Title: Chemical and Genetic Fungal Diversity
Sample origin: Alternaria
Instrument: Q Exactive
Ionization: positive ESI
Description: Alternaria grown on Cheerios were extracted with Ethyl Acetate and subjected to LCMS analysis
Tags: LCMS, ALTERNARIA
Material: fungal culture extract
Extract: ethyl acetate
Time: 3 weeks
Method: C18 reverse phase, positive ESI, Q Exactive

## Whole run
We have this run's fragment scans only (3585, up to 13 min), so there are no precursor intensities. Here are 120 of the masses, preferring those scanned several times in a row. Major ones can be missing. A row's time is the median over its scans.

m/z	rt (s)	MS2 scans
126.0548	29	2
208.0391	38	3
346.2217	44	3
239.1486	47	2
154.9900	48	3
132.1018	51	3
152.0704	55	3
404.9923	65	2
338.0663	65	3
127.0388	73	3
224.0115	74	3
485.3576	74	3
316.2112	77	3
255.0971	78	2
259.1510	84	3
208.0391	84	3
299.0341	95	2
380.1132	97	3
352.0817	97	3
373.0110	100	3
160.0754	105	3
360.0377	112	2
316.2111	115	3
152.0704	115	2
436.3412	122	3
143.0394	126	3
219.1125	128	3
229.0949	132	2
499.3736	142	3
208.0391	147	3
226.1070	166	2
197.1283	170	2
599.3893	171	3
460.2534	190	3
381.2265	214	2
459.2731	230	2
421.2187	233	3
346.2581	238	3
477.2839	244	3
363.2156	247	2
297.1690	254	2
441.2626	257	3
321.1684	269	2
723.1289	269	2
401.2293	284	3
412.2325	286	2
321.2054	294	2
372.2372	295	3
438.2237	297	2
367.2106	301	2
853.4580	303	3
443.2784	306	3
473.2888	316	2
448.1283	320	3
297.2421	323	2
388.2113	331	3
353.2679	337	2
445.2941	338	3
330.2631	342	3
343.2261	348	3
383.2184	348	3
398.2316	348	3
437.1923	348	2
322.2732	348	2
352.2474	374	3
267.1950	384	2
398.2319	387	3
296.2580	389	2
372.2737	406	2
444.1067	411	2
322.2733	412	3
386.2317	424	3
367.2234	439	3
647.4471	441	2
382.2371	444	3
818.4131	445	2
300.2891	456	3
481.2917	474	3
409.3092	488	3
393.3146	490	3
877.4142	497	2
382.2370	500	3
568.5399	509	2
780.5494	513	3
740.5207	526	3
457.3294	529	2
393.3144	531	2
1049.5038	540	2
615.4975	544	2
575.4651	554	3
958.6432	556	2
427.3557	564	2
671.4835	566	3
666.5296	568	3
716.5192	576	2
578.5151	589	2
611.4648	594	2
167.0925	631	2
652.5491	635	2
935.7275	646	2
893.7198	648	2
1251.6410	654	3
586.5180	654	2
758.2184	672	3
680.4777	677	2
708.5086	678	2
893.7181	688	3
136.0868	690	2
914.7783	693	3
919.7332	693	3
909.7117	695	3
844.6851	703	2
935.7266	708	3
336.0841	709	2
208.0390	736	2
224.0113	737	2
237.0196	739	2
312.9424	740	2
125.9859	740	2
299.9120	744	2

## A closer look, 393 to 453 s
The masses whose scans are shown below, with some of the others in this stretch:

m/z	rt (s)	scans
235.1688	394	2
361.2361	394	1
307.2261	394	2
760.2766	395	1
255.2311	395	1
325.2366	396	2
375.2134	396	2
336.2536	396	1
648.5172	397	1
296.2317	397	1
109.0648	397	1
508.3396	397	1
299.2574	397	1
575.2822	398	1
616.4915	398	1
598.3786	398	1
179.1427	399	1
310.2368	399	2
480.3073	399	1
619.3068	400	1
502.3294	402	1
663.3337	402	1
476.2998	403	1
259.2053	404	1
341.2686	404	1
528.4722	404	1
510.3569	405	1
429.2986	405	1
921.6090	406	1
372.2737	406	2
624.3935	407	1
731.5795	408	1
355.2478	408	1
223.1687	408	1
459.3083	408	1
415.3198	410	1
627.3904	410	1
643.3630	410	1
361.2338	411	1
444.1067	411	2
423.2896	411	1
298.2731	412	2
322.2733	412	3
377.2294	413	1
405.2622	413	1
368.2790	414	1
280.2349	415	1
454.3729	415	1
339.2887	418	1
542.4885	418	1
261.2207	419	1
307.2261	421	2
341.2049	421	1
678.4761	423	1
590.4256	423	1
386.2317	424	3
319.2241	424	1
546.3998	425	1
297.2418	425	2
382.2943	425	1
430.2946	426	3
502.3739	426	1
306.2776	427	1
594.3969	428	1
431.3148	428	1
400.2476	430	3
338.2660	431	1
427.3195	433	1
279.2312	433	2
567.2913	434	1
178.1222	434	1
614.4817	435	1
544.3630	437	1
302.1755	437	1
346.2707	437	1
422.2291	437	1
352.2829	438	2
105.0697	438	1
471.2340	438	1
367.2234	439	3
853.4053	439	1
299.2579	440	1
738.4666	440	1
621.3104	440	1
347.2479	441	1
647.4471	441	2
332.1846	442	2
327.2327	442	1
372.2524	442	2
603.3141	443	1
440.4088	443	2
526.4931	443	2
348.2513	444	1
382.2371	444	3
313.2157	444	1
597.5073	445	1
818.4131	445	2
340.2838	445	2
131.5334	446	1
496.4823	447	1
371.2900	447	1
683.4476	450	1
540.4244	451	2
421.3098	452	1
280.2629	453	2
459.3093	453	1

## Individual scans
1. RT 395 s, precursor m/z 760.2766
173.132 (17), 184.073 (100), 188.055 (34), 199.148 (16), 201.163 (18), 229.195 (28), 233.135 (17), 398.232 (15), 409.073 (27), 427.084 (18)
Fragments with one fitting formula: 173.132 C13H17+. No formula scored well. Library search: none.

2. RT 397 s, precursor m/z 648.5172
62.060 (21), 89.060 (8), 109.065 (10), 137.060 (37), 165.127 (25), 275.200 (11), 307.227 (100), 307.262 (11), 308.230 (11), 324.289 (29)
Ion formula probably C39H70NO6+.
Peak assignments: m/z 109.065 C7H9O+ | m/z 137.060 C8H9O2+ | m/z 165.127 C11H17O+ | m/z 275.200 C18H27O2+ | m/z 307.227 C19H31O3+ | m/z 307.262 C20H35O2+ | m/z 324.289 C20H38NO2+

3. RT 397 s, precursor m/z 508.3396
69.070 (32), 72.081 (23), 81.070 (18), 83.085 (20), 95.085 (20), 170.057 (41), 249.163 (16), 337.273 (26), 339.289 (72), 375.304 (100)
Ion formula probably C32H46NO4+. A better scan would help confirm this.
Peak assignments: m/z 69.070 C5H9+ | m/z 72.081 C4H10N+ | m/z 81.070 C6H9+ | m/z 83.085 C6H11+ | m/z 95.085 C7H11+ | m/z 170.057 C8H10O4+• | m/z 249.163 C19H21+ | m/z 337.273 C21H37O3+ | m/z 339.289 C21H39O3+ | m/z 375.304 C28H39+

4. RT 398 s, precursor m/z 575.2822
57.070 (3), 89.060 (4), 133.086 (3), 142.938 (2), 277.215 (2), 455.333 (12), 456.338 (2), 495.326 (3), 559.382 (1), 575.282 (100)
Losses from the precursor: SO3 to 495.326. Fragments with one fitting formula: 133.086 C6H13O3+, 89.060 C4H9O2+, 57.070 C4H9+. Commonly read as 133.086 (polyethylene glycol unit), 89.060 (polyethylene glycol unit), though other structures fit. No formula scored well. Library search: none.

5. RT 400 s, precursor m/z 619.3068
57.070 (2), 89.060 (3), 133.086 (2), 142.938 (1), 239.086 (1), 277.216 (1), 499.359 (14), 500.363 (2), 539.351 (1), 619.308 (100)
Ion formula probably C28H52KO12+. This ion alone may not settle the call.

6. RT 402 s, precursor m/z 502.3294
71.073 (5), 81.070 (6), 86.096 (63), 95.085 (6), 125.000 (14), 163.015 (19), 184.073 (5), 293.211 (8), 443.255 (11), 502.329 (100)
Ion C26H49NO6P+, likely [M+H]+ of C26H48NO6P; structure open. Class: Glycerophospholipids.
Peak assignments: m/z 81.070 C6H9+ | m/z 86.096 C5H12N+ | m/z 95.085 C7H11+ | m/z 125.000 C2H6O4P+ | m/z 163.015 C5H8O4P+ | m/z 184.073 C5H15NO4P+ | m/z 293.211 C18H29O3+ | m/z 443.255 C23H40O6P+ (C3H9N lost) | m/z 502.329 precursor

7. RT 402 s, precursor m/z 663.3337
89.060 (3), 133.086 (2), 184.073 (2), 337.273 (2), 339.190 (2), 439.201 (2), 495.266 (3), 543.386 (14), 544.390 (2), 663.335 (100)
Ion formula probably C31H47N6O10+. The call may need more than this one scan.
Peak assignments: m/z 89.060 C4H9O2+ | m/z 133.086 C6H13O3+ | m/z 337.273 C21H37O3+ | m/z 339.190 C15H25N5O4+• | m/z 439.201 C28H27N2O3+ | m/z 495.266 C20H39N4O10+ | m/z 663.335 precursor
Chance of each structure for C31H46N6O10 [M+H]+: CC(NC(=O)C1CCCN1C(=O)C(NC(=O)C(Cc1ccccc1)NC(=O)C(N)CCC(=O)O)C(C)O)C(=O)NC(C(=O)O)C(C)C (in silico), p=0.10 | something else, p=0.90

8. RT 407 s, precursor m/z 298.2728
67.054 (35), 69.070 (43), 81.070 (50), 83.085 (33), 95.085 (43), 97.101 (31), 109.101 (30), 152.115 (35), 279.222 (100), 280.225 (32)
The ion is C18H36NO2+.
Peak assignments: m/z 67.054 C5H7+ | m/z 69.070 C5H9+ | m/z 81.070 C6H9+ | m/z 83.085 C6H11+ | m/z 95.085 C7H11+ | m/z 97.101 C7H13+ | m/z 109.101 C8H13+

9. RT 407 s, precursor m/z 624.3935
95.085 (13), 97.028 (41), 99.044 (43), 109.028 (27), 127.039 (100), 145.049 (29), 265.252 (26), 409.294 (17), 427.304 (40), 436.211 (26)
[M+NH4]+ of C30H54O12; a weak lead is CCCCCCCCC=CCCCCCCCC(=O)OCC1OC(OC2OC(CO)C(O)C(O)C2O)C(O)C(O)C1O or something close to it.
Peak assignments: m/z 95.085 C7H11+ | m/z 97.028 C5H5O2+ | m/z 99.044 C5H7O2+ | m/z 109.028 C6H5O2+ | m/z 127.039 C6H7O3+ | m/z 145.049 C6H9O4+ | m/z 265.252 C18H33O+ | m/z 427.304 C24H43O6+

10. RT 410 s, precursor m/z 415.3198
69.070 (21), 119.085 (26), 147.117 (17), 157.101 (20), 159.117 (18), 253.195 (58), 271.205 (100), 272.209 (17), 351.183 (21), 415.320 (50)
[M+H]+ of C27H42O3; probably diosgenin, CC1CCC2(OC1)OC1CC3C4CC=C5CC(O)CCC5(C)C4CCC3(C)C1C2C or a near isomer.
Peak assignments: m/z 69.070 C5H9+ | m/z 119.085 C9H11+ | m/z 147.117 C11H15+ | m/z 157.101 C12H13+ | m/z 159.117 C12H15+ | m/z 253.195 C19H25+ | m/z 271.205 C19H27O+ | m/z 415.320 precursor
Chance of each structure for C27H42O3 [M+H]+: diosgenin, CC1CCC2(OC1)OC1CC3C4CC=C5CC(O)CCC5(C)C4CCC3(C)C1C2C, p=0.22 | CC1CCC2(OC1)OC1CC3C4CC(O)C5CC=CCC5(C)C4CCC3(C)C1C2C, p=0.07 | Pseudodiosgenin, CC1=C(CCC(C)CO)OC2CC3C4CC=C5CC(O)CCC5(C)C4CCC3(C)C12, p=0.04 | something else, p=0.67

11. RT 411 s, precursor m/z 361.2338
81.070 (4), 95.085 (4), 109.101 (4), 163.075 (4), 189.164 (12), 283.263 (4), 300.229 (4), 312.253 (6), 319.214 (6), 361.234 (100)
Fragments with one fitting formula: 109.101 C8H13+, 95.085 C7H11+, 81.070 C6H9+. No formula scored well. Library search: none.

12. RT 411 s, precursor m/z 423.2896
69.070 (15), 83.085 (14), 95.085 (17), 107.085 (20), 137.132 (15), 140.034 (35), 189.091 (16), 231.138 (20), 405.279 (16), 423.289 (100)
The ion is C28H39O3+.
Peak assignments: m/z 69.070 C5H9+ | m/z 83.085 C6H11+ | m/z 95.085 C7H11+ | m/z 107.085 C8H11+ | m/z 137.132 C10H17+ | m/z 189.091 C12H13O2+ | m/z 231.138 C15H19O2+ | m/z 405.279 C28H37O2+ (H2O lost) | m/z 423.289 precursor

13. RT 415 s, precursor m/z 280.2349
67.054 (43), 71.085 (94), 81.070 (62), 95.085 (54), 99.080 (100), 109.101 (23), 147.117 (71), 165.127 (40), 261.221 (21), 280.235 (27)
The ion is C18H31O2+. The selected precursor is its M+1 isotope peak.

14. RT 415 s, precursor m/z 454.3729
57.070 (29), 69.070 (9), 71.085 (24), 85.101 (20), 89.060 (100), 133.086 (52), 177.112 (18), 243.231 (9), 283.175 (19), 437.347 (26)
[M+NH4]+ of C23H48O7; a weak lead is CCCCCCCCCCCOCCOCCOCCOCCOCCOCCO or something close to it. Class: Organooxygen compounds.
Peak assignments: m/z 57.070 C4H9+ | m/z 69.070 C5H9+ | m/z 71.085 C5H11+ | m/z 85.101 C6H13+ | m/z 89.060 C4H9O2+ | m/z 133.086 C6H13O3+ | m/z 177.112 C8H17O4+ | m/z 243.231 C15H31O2+ | m/z 283.175 C12H27O7+ | m/z 437.347 C23H49O7+ (NH3 lost)

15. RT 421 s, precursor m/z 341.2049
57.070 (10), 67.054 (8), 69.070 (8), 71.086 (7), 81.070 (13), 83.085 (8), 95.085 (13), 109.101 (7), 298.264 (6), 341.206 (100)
Fragments with one fitting formula: 109.101 C8H13+, 95.085 C7H11+, 83.085 C6H11+, 81.070 C6H9+, 71.086 C5H11+, 69.070 C5H9+, 67.054 C5H7+, 57.070 C4H9+. No formula scored well. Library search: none.

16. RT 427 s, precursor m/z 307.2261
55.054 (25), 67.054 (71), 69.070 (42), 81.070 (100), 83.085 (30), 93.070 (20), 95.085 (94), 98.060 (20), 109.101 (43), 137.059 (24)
The ion is C19H31O3+. A better scan would help confirm this.
Peak assignments: m/z 55.054 C4H7+ | m/z 67.054 C5H7+ | m/z 69.070 C5H9+ | m/z 81.070 C6H9+ | m/z 83.085 C6H11+ | m/z 93.070 C7H9+ | m/z 95.085 C7H11+ | m/z 109.101 C8H13+ | m/z 137.059 C8H9O2+

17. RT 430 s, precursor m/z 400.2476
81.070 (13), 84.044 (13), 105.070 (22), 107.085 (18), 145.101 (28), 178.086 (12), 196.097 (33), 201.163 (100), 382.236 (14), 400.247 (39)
C24H33NO4, [M+H]+: Altersetin or an isomer (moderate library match). CC=CC=CC1C=CC2CC(C)CCC2C1(C)C(O)=C1C(=O)C(C(C)O)N=C1O Ambiguous: CC=CC=CC1C=CC2CC(C)CCC2C1(C)C(=O)c1c(O)[nH]c(C(C)O)c1O fits too.
Peak assignments: m/z 81.070 C6H9+ | m/z 84.044 C4H6NO+ | m/z 105.070 C8H9+ | m/z 107.085 C8H11+ | m/z 145.101 C11H13+ | m/z 178.086 C10H12NO2+ | m/z 196.097 C10H14NO3+ | m/z 201.163 C15H21+ | m/z 382.236 C24H32NO3+ (H2O lost) | m/z 400.247 precursor

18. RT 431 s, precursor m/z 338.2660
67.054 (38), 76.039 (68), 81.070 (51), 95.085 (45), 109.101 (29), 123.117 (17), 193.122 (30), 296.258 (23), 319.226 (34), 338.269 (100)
Ion formula probably C20H36NO3+.
Peak assignments: m/z 67.054 C5H7+ | m/z 76.039 C2H6NO2+ | m/z 81.070 C6H9+ | m/z 95.085 C7H11+ | m/z 109.101 C8H13+ | m/z 123.117 C9H15+ | m/z 193.122 C12H17O2+ | m/z 296.258 C18H34NO2+ (C2H2O lost) | m/z 338.269 precursor

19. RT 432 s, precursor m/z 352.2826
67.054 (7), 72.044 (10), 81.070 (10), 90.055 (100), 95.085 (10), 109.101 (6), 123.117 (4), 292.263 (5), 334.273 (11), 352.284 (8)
[M+H]+ of FA 18:2 amide of alanine, C21H37NO3; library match, given at the level the spectrum supports. The chain is known only by its carbons and double bonds. (N-acyl amide).
Peak assignments: m/z 67.054 C5H7+ | m/z 81.070 C6H9+ | m/z 90.055 C3H8NO2+ | m/z 95.085 C7H11+ | m/z 109.101 C8H13+ | m/z 123.117 C9H15+ | m/z 292.263 C19H34NO+ (C2H4O2 lost) | m/z 352.284 precursor

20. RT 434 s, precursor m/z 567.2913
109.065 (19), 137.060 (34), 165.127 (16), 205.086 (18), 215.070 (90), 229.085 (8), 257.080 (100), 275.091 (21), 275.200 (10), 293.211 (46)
Fragments with one fitting formula: 165.127 C11H17O+, 137.060 C8H9O2+, 109.065 C7H9O+. No formula scored well. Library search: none.

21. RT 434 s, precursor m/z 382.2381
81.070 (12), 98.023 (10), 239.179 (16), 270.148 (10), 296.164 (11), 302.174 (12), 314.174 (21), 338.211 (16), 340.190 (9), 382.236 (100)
The ion is C24H32NO3+.
Peak assignments: m/z 81.070 C6H9+ | m/z 98.023 C4H4NO2+ | m/z 239.179 C18H23+ | m/z 270.148 C17H20NO2+ | m/z 296.164 C19H22NO2+ (C5H10O lost) | m/z 302.174 C18H24NO3+ (C6H8 lost) | m/z 314.174 C19H24NO3+ (C5H8 lost) | m/z 338.211 C22H28NO2+ (C2H4O lost) | m/z 340.190 C21H26NO3+ (C3H6 lost) | m/z 382.236 precursor

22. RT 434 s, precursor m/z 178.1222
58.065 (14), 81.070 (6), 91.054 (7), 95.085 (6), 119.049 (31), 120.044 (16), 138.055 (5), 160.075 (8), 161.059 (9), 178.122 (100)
The ion is C11H16NO+.
Peak assignments: m/z 58.065 C3H8N+ | m/z 81.070 C6H9+ (C5H7NO lost) | m/z 91.054 C7H7+ (C4H9NO lost) | m/z 95.085 C7H11+ (C4H5NO lost) | m/z 119.049 C8H7O+ (C3H9N lost) | m/z 120.044 C7H6NO+ (C4H10 lost) | m/z 178.122 precursor
Chance of each structure for C11H16NO [M]+: (2-formylphenyl)methyl-trimethylazanium, C[N+](C)(C)Cc1ccccc1C=O, p=0.25 | trimethyl(phenacyl)azanium, C[N+](C)(C)CC(=O)c1ccccc1, p=0.04 | (3-formylphenyl)methyl-trimethylazanium, C[N+](C)(C)Cc1cccc(C=O)c1, p=0.03 | something else, p=0.68

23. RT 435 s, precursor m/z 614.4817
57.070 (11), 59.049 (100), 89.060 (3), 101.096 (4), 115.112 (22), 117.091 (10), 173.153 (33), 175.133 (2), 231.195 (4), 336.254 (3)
Ion C31H68NO10+, likely [M+NH4]+ of C31H64O10; structure open.
Peak assignments: m/z 57.070 C4H9+ | m/z 59.049 C3H7O+ | m/z 115.112 C7H15O+ | m/z 117.091 C6H13O2+ | m/z 173.153 C10H21O2+ | m/z 231.195 C13H27O3+
Chance of each structure for C31H64O10 [M+NH4]+: CCCCOCC(C)OCC(C)OCC(C)OCC(C)OCC(C)OCC(C)OCC(C)OCC(C)OCC(C)O, p=0.46 | CCCCOC(C)COC(C)COC(C)COC(C)COC(C)COC(C)COC(C)COC(C)COC(C)CO, p=0.09 | something else, p=0.45

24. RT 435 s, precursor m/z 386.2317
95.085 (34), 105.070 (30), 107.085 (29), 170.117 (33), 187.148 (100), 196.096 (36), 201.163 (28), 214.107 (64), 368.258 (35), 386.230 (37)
Ion C23H32NO4+, likely [M+H]+ of C23H31NO4; structure open.
Peak assignments: m/z 95.085 C7H11+ | m/z 105.070 C8H9+ | m/z 107.085 C8H11+ | m/z 170.117 C9H16NO2+ | m/z 187.148 C14H19+ | m/z 196.096 C10H14NO3+ | m/z 201.163 C15H21+ | m/z 214.107 C10H16NO4+ | m/z 386.230 precursor

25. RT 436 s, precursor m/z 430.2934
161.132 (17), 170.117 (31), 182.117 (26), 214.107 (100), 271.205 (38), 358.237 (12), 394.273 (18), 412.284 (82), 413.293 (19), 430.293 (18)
Level 2: C26H39NO4 | [M+H]+ | CCC(C)c1c(O)c(C(=O)C2C3C(C)CC(C)CC3C=CC2C2(C)OC2C)c(O)n1C.
Peak assignments: m/z 161.132 C12H17+ | m/z 170.117 C9H16NO2+ (*c1c(O)c(C(C)CC)n(C)c1O) | m/z 182.117 C10H16NO2+ | m/z 214.107 C10H16NO4+ | m/z 358.237 C22H32NO3+ (*C1C=CC2CC(C)CC(C)C2C1C(=O)c1c(O)c(C(C)CC)n(C)c1O) | m/z 394.273 C26H36NO2+ (2 H2O lost) | m/z 412.284 C26H38NO3+ (H2O lost) | m/z 430.293 precursor

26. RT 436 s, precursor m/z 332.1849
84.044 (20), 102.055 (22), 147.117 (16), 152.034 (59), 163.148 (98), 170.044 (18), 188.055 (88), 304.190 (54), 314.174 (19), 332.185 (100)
The ion is C19H26NO4+.
Peak assignments: m/z 84.044 C4H6NO+ | m/z 102.055 C4H8NO2+ | m/z 147.117 C11H15+ | m/z 152.034 C7H6NO3+ | m/z 163.148 C12H19+ | m/z 170.044 C7H8NO4+ | m/z 304.190 C18H26NO3+ (CO lost) | m/z 314.174 C19H24NO3+ (H2O lost) | m/z 332.185 precursor

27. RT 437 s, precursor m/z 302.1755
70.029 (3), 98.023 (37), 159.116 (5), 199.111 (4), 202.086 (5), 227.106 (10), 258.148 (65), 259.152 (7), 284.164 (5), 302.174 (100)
Ion C18H24NO3+, likely [M+H]+ of C18H23NO3; structure open.
Peak assignments: m/z 70.029 C3H4NO+ | m/z 98.023 C4H4NO2+ | m/z 159.116 C12H15+ | m/z 199.111 C14H15O+ | m/z 202.086 C12H12NO2+ | m/z 227.106 C15H15O2+ (C3H9NO lost) | m/z 258.148 C16H20NO2+ (C2H4O lost) | m/z 284.164 C18H22NO2+ (H2O lost) | m/z 302.174 precursor

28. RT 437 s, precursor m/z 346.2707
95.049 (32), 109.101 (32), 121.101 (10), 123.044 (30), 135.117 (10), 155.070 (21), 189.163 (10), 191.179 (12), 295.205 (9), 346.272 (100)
Lipid NAE 18:2 (C20H37NO2, [M+Na]+); chains and positions are not fixed. This ion alone may not settle the call.
Peak assignments: m/z 95.049 C6H7O+ | m/z 109.101 C8H13+ | m/z 123.044 C7H7O2+ | m/z 135.117 C10H15+ | m/z 189.163 C14H21+ | m/z 191.179 C14H23+ | m/z 346.272 precursor

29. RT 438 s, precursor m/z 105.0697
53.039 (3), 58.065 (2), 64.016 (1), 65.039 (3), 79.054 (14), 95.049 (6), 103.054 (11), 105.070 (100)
The ion is C8H9+.
Peak assignments: m/z 53.039 C4H5+ (C4H4 lost) | m/z 65.039 C5H5+ (C3H4 lost) | m/z 79.054 C6H7+ (C2H2 lost) | m/z 105.070 precursor

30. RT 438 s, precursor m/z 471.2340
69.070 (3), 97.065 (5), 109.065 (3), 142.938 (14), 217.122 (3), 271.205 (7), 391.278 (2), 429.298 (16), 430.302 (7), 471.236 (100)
Losses from the precursor: SO3 to 391.278. Fragments with one fitting formula: 109.065 C7H9O+, 97.065 C6H9O+, 69.070 C5H9+. No formula scored well. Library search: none.

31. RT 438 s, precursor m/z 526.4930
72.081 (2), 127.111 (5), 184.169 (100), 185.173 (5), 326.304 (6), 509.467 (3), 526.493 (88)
Ion C31H64N3O3+, likely [M+H]+ of C31H63N3O3; structure open.
Peak assignments: m/z 127.111 C8H15O+ | m/z 184.169 C11H22NO+ | m/z 326.304 C20H40NO2+ | m/z 526.493 precursor
Chance of each structure for C31H63N3O3 [M+H]+: CCCCCCCC(=O)NCCCNCCCCNC(=O)CCCCCCCCCCCCCCCO (in silico), p=0.06 | CCCCCCCCCCCCCC(O)CC(=O)NCCCCNCCCNC(=O)CCCCCCC (in silico), p=0.04 | something else, p=0.90

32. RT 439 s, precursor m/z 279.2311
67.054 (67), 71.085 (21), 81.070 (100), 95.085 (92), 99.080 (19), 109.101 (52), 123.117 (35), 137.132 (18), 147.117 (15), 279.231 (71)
The ion is C18H31O2+. Class: Fatty Acyls.
Peak assignments: m/z 67.054 C5H7+ | m/z 71.085 C5H11+ | m/z 81.070 C6H9+ | m/z 95.085 C7H11+ | m/z 99.080 C6H11O+ | m/z 109.101 C8H13+ | m/z 123.117 C9H15+ | m/z 137.132 C10H17+ | m/z 147.117 C11H15+ | m/z 279.231 precursor

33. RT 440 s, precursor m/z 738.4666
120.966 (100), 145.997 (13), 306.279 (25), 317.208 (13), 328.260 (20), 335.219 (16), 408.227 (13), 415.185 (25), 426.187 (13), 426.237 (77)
Ion formula probably C38H70NNaO9P+. Class: Glycerophospholipids.
Peak assignments: m/z 145.997 C2H6NNaO3P+ | m/z 306.279 C20H36NO+ | m/z 317.208 C18H30NaO3+ | m/z 328.260 C20H35NNaO+ | m/z 335.219 C18H32NaO4+ | m/z 408.227 C20H36NNaO4P+ | m/z 415.185 C18H33NaO7P+ | m/z 426.237 C20H38NNaO5P+

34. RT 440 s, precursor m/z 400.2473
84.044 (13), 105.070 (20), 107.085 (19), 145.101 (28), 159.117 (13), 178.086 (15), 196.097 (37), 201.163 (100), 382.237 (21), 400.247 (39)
C24H33NO4, [M+H]+: Altersetin or an isomer (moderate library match). CC=CC=CC1C=CC2CC(C)CCC2C1(C)C(O)=C1C(=O)C(C(C)O)N=C1O Alternative with the same formula: CC=CC=CC1C=CC2CC(C)CCC2C1(C)C(=O)c1c(O)[nH]c(C(C)O)c1O. Belongs to Organoheterocyclic compounds / Pyrrolines.
Peak assignments: m/z 84.044 C4H6NO+ | m/z 105.070 C8H9+ | m/z 107.085 C8H11+ | m/z 145.101 C11H13+ | m/z 159.117 C12H15+ | m/z 178.086 C10H12NO2+ | m/z 196.097 C10H14NO3+ | m/z 201.163 C15H21+ | m/z 382.237 C24H32NO3+ (H2O lost) | m/z 400.247 precursor

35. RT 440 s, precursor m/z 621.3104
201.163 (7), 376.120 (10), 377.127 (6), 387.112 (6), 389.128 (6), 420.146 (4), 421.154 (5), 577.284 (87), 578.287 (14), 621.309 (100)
Level 4: C29H49O14+.
Peak assignments: m/z 201.163 C15H21+ | m/z 377.127 C12H25O13+ | m/z 387.112 C13H23O13+ | m/z 389.128 C13H25O13+ | m/z 421.154 C14H29O14+ | m/z 577.284 C27H45O13+ (C2H4O lost) | m/z 621.309 precursor

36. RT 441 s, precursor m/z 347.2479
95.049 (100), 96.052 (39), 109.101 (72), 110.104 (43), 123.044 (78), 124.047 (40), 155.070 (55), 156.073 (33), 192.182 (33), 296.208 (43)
Fragments with one fitting formula: 123.044 C7H7O2+, 109.101 C8H13+, 95.049 C6H7O+. No formula scored well. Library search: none.

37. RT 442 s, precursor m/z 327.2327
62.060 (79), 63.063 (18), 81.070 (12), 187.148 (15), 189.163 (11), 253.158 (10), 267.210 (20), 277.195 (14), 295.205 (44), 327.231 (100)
Fragments with one fitting formula: 81.070 C6H9+, 62.060 C2H8NO+. No formula scored well. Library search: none.

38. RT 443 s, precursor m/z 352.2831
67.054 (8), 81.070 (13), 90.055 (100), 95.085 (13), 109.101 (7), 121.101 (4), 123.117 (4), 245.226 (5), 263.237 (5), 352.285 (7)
Lipid FA 18:2 amide of alanine (C21H37NO3, [M+H]+), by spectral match.
Peak assignments: m/z 67.054 C5H7+ | m/z 81.070 C6H9+ | m/z 90.055 C3H8NO2+ | m/z 95.085 C7H11+ | m/z 109.101 C8H13+ | m/z 123.117 C9H15+ | m/z 245.226 C18H29+ | m/z 263.237 C18H31O+ (C3H7NO2 lost) | m/z 352.285 precursor

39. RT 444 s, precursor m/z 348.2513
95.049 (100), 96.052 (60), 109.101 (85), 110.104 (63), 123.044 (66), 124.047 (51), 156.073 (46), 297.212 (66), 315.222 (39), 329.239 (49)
Ion formula probably C19H35NNaO3+. This ion alone may not settle the call. Some main peaks are unassigned, so the spectrum may be mixed.

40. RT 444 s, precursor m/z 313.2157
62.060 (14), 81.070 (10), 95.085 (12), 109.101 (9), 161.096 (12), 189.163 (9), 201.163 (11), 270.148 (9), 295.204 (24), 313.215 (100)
The ion is C21H29O2+.
Peak assignments: m/z 81.070 C6H9+ | m/z 95.085 C7H11+ | m/z 109.101 C8H13+ | m/z 161.096 C11H13O+ | m/z 189.163 C14H21+ | m/z 201.163 C15H21+ | m/z 313.215 precursor

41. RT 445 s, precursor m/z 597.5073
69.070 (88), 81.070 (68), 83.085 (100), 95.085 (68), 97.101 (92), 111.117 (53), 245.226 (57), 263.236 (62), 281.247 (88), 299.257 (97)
The ion is C36H69O6+.
Peak assignments: m/z 69.070 C5H9+ | m/z 81.070 C6H9+ | m/z 83.085 C6H11+ | m/z 95.085 C7H11+ | m/z 97.101 C7H13+ | m/z 111.117 C8H15+ | m/z 245.226 C18H29+ | m/z 263.236 C18H31O+ | m/z 281.247 C18H33O2+ | m/z 299.257 C18H35O3+

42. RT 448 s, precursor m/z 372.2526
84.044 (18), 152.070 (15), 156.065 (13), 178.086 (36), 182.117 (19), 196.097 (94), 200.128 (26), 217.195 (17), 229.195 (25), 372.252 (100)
Ion C23H34NO3+, likely [M+H]+ of C23H33NO3; structure open.
Peak assignments: m/z 84.044 C4H6NO+ | m/z 152.070 C8H10NO2+ | m/z 156.065 C7H10NO3+ | m/z 178.086 C10H12NO2+ | m/z 182.117 C10H16NO2+ | m/z 196.097 C10H14NO3+ | m/z 200.128 C10H18NO3+ | m/z 217.195 C16H25+ | m/z 229.195 C17H25+ | m/z 372.252 precursor

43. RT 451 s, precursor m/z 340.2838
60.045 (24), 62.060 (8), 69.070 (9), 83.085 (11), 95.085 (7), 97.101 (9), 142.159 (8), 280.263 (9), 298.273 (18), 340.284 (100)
Ion C20H38NO3+, likely [M+H]+ of C20H37NO3; structure open. Class: Fatty Acyls.
Peak assignments: m/z 60.045 C2H6NO+ | m/z 62.060 C2H8NO+ | m/z 69.070 C5H9+ | m/z 83.085 C6H11+ | m/z 95.085 C7H11+ | m/z 97.101 C7H13+ | m/z 142.159 C9H20N+ | m/z 280.263 C18H34NO+ (C2H4O2 lost) | m/z 298.273 C18H36NO2+ (C2H2O lost) | m/z 340.284 precursor

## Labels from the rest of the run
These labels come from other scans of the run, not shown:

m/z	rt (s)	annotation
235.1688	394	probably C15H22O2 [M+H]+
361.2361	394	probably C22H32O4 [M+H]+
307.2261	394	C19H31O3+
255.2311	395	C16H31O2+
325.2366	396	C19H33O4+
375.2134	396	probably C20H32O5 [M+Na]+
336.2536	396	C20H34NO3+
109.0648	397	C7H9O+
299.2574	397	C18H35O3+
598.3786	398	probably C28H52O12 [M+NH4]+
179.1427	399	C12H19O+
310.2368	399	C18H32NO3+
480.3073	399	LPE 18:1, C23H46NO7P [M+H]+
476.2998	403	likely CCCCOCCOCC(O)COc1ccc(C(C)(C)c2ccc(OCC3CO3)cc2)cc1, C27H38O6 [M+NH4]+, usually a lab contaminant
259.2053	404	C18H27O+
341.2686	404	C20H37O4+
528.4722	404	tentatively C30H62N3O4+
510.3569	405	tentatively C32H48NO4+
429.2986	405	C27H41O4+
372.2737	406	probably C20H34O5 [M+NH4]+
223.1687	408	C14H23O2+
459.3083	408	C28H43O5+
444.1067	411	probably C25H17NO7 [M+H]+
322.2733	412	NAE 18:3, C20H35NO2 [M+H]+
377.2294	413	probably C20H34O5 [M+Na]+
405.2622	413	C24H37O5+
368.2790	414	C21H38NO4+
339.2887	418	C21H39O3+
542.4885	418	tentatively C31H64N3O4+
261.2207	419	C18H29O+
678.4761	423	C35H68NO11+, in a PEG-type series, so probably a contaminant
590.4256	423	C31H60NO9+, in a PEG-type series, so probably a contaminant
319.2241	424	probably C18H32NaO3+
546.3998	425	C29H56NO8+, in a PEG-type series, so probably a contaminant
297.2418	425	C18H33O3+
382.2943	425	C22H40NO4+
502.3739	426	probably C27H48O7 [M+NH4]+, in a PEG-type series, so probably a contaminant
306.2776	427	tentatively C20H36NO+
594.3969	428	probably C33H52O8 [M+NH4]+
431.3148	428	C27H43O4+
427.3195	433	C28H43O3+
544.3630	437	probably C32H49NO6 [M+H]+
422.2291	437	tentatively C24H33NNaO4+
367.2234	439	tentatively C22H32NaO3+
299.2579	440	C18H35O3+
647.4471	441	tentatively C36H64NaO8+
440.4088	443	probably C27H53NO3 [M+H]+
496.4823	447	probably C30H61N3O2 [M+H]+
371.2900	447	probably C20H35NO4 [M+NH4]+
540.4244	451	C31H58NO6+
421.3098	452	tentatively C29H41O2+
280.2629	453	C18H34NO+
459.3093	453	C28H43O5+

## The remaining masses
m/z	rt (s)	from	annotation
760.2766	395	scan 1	unassigned
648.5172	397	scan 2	tentatively C39H70NO6+
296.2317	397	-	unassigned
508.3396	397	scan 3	tentatively C32H46NO4+
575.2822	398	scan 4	unassigned
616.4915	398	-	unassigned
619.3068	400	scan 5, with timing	probably [M+K]+ of the molecule that gives 598.3786 (C28H52O12)
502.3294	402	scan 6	probably C26H48NO6P [M+H]+
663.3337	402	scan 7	tentatively C31H47N6O10+
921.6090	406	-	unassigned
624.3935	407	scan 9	tentatively CCCCCCCCC=CCCCCCCCC(=O)OCC1OC(OC2OC(CO)C(O)C(O)C2O)C(O)C(O)C1O or an isomer, C30H54O12 [M+NH4]+
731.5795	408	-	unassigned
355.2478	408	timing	probably [M+H]+ of the molecule that gives 372.2737 (C20H34O5)
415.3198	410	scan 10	likely diosgenin or an isomer, C27H42O3 [M+H]+
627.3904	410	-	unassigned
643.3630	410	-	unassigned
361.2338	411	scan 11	unassigned
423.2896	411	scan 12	C28H39O3+
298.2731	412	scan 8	C18H36NO2+
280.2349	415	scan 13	perhaps an isotope peak of C18H31O2+
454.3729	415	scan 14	tentatively CCCCCCCCCCCOCCOCCOCCOCCOCCOCCO or an isomer, C23H48O7 [M+NH4]+, usually a lab contaminant
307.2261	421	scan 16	probably C19H31O3+
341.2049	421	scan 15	unassigned
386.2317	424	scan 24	probably C23H31NO4 [M+H]+
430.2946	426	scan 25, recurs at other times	putatively CCC(C)c1c(O)c(C(=O)C2C3C(C)CC(C)CC3C=CC2C2(C)OC2C)c(O)n1C, C26H39NO4 [M+H]+ (perhaps background, or a peak's tail)
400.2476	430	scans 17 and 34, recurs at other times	tentatively Altersetin or an isomer, C24H33NO4 [M+H]+ (perhaps background, or a peak's tail)
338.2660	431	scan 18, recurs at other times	tentatively C20H36NO3+ (perhaps background, or a peak's tail)
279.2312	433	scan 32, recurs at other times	C18H31O2+ (perhaps background, or a peak's tail)
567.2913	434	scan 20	unassigned
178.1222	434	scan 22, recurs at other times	C11H16NO+ (perhaps background, or a peak's tail)
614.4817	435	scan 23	probably C31H64O10 [M+NH4]+
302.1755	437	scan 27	probably C18H23NO3 [M+H]+
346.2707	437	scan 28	likely NAE 18:2, C20H37NO2 [M+Na]+
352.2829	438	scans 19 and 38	putatively FA 18:2 amide of alanine, C21H37NO3 [M+H]+
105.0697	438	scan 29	C8H9+
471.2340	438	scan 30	unassigned
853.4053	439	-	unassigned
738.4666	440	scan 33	tentatively C38H70NNaO9P+
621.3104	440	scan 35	C29H49O14+
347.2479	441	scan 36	unassigned
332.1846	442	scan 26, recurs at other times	C19H26NO4+ (perhaps background, or a peak's tail)
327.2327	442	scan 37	unassigned
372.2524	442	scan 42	probably C23H33NO3 [M+H]+
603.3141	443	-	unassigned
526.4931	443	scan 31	probably C31H63N3O3 [M+H]+
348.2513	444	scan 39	tentatively C19H35NNaO3+ (the spectrum may be mixed)
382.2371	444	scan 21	C24H32NO3+
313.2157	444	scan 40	C21H29O2+
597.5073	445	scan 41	C36H69O6+
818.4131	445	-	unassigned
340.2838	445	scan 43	probably C20H37NO3 [M+H]+
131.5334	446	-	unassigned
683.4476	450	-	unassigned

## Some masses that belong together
- At 398 s, 2 masses probably come from one molecule, C28H52O12: 598.3786 [M+NH4]+ and 619.3068 [M+K]+.
- At 406 s, 2 masses probably come from one molecule, C20H34O5: 372.2737 [M+NH4]+ and 355.2478 [M+H]+.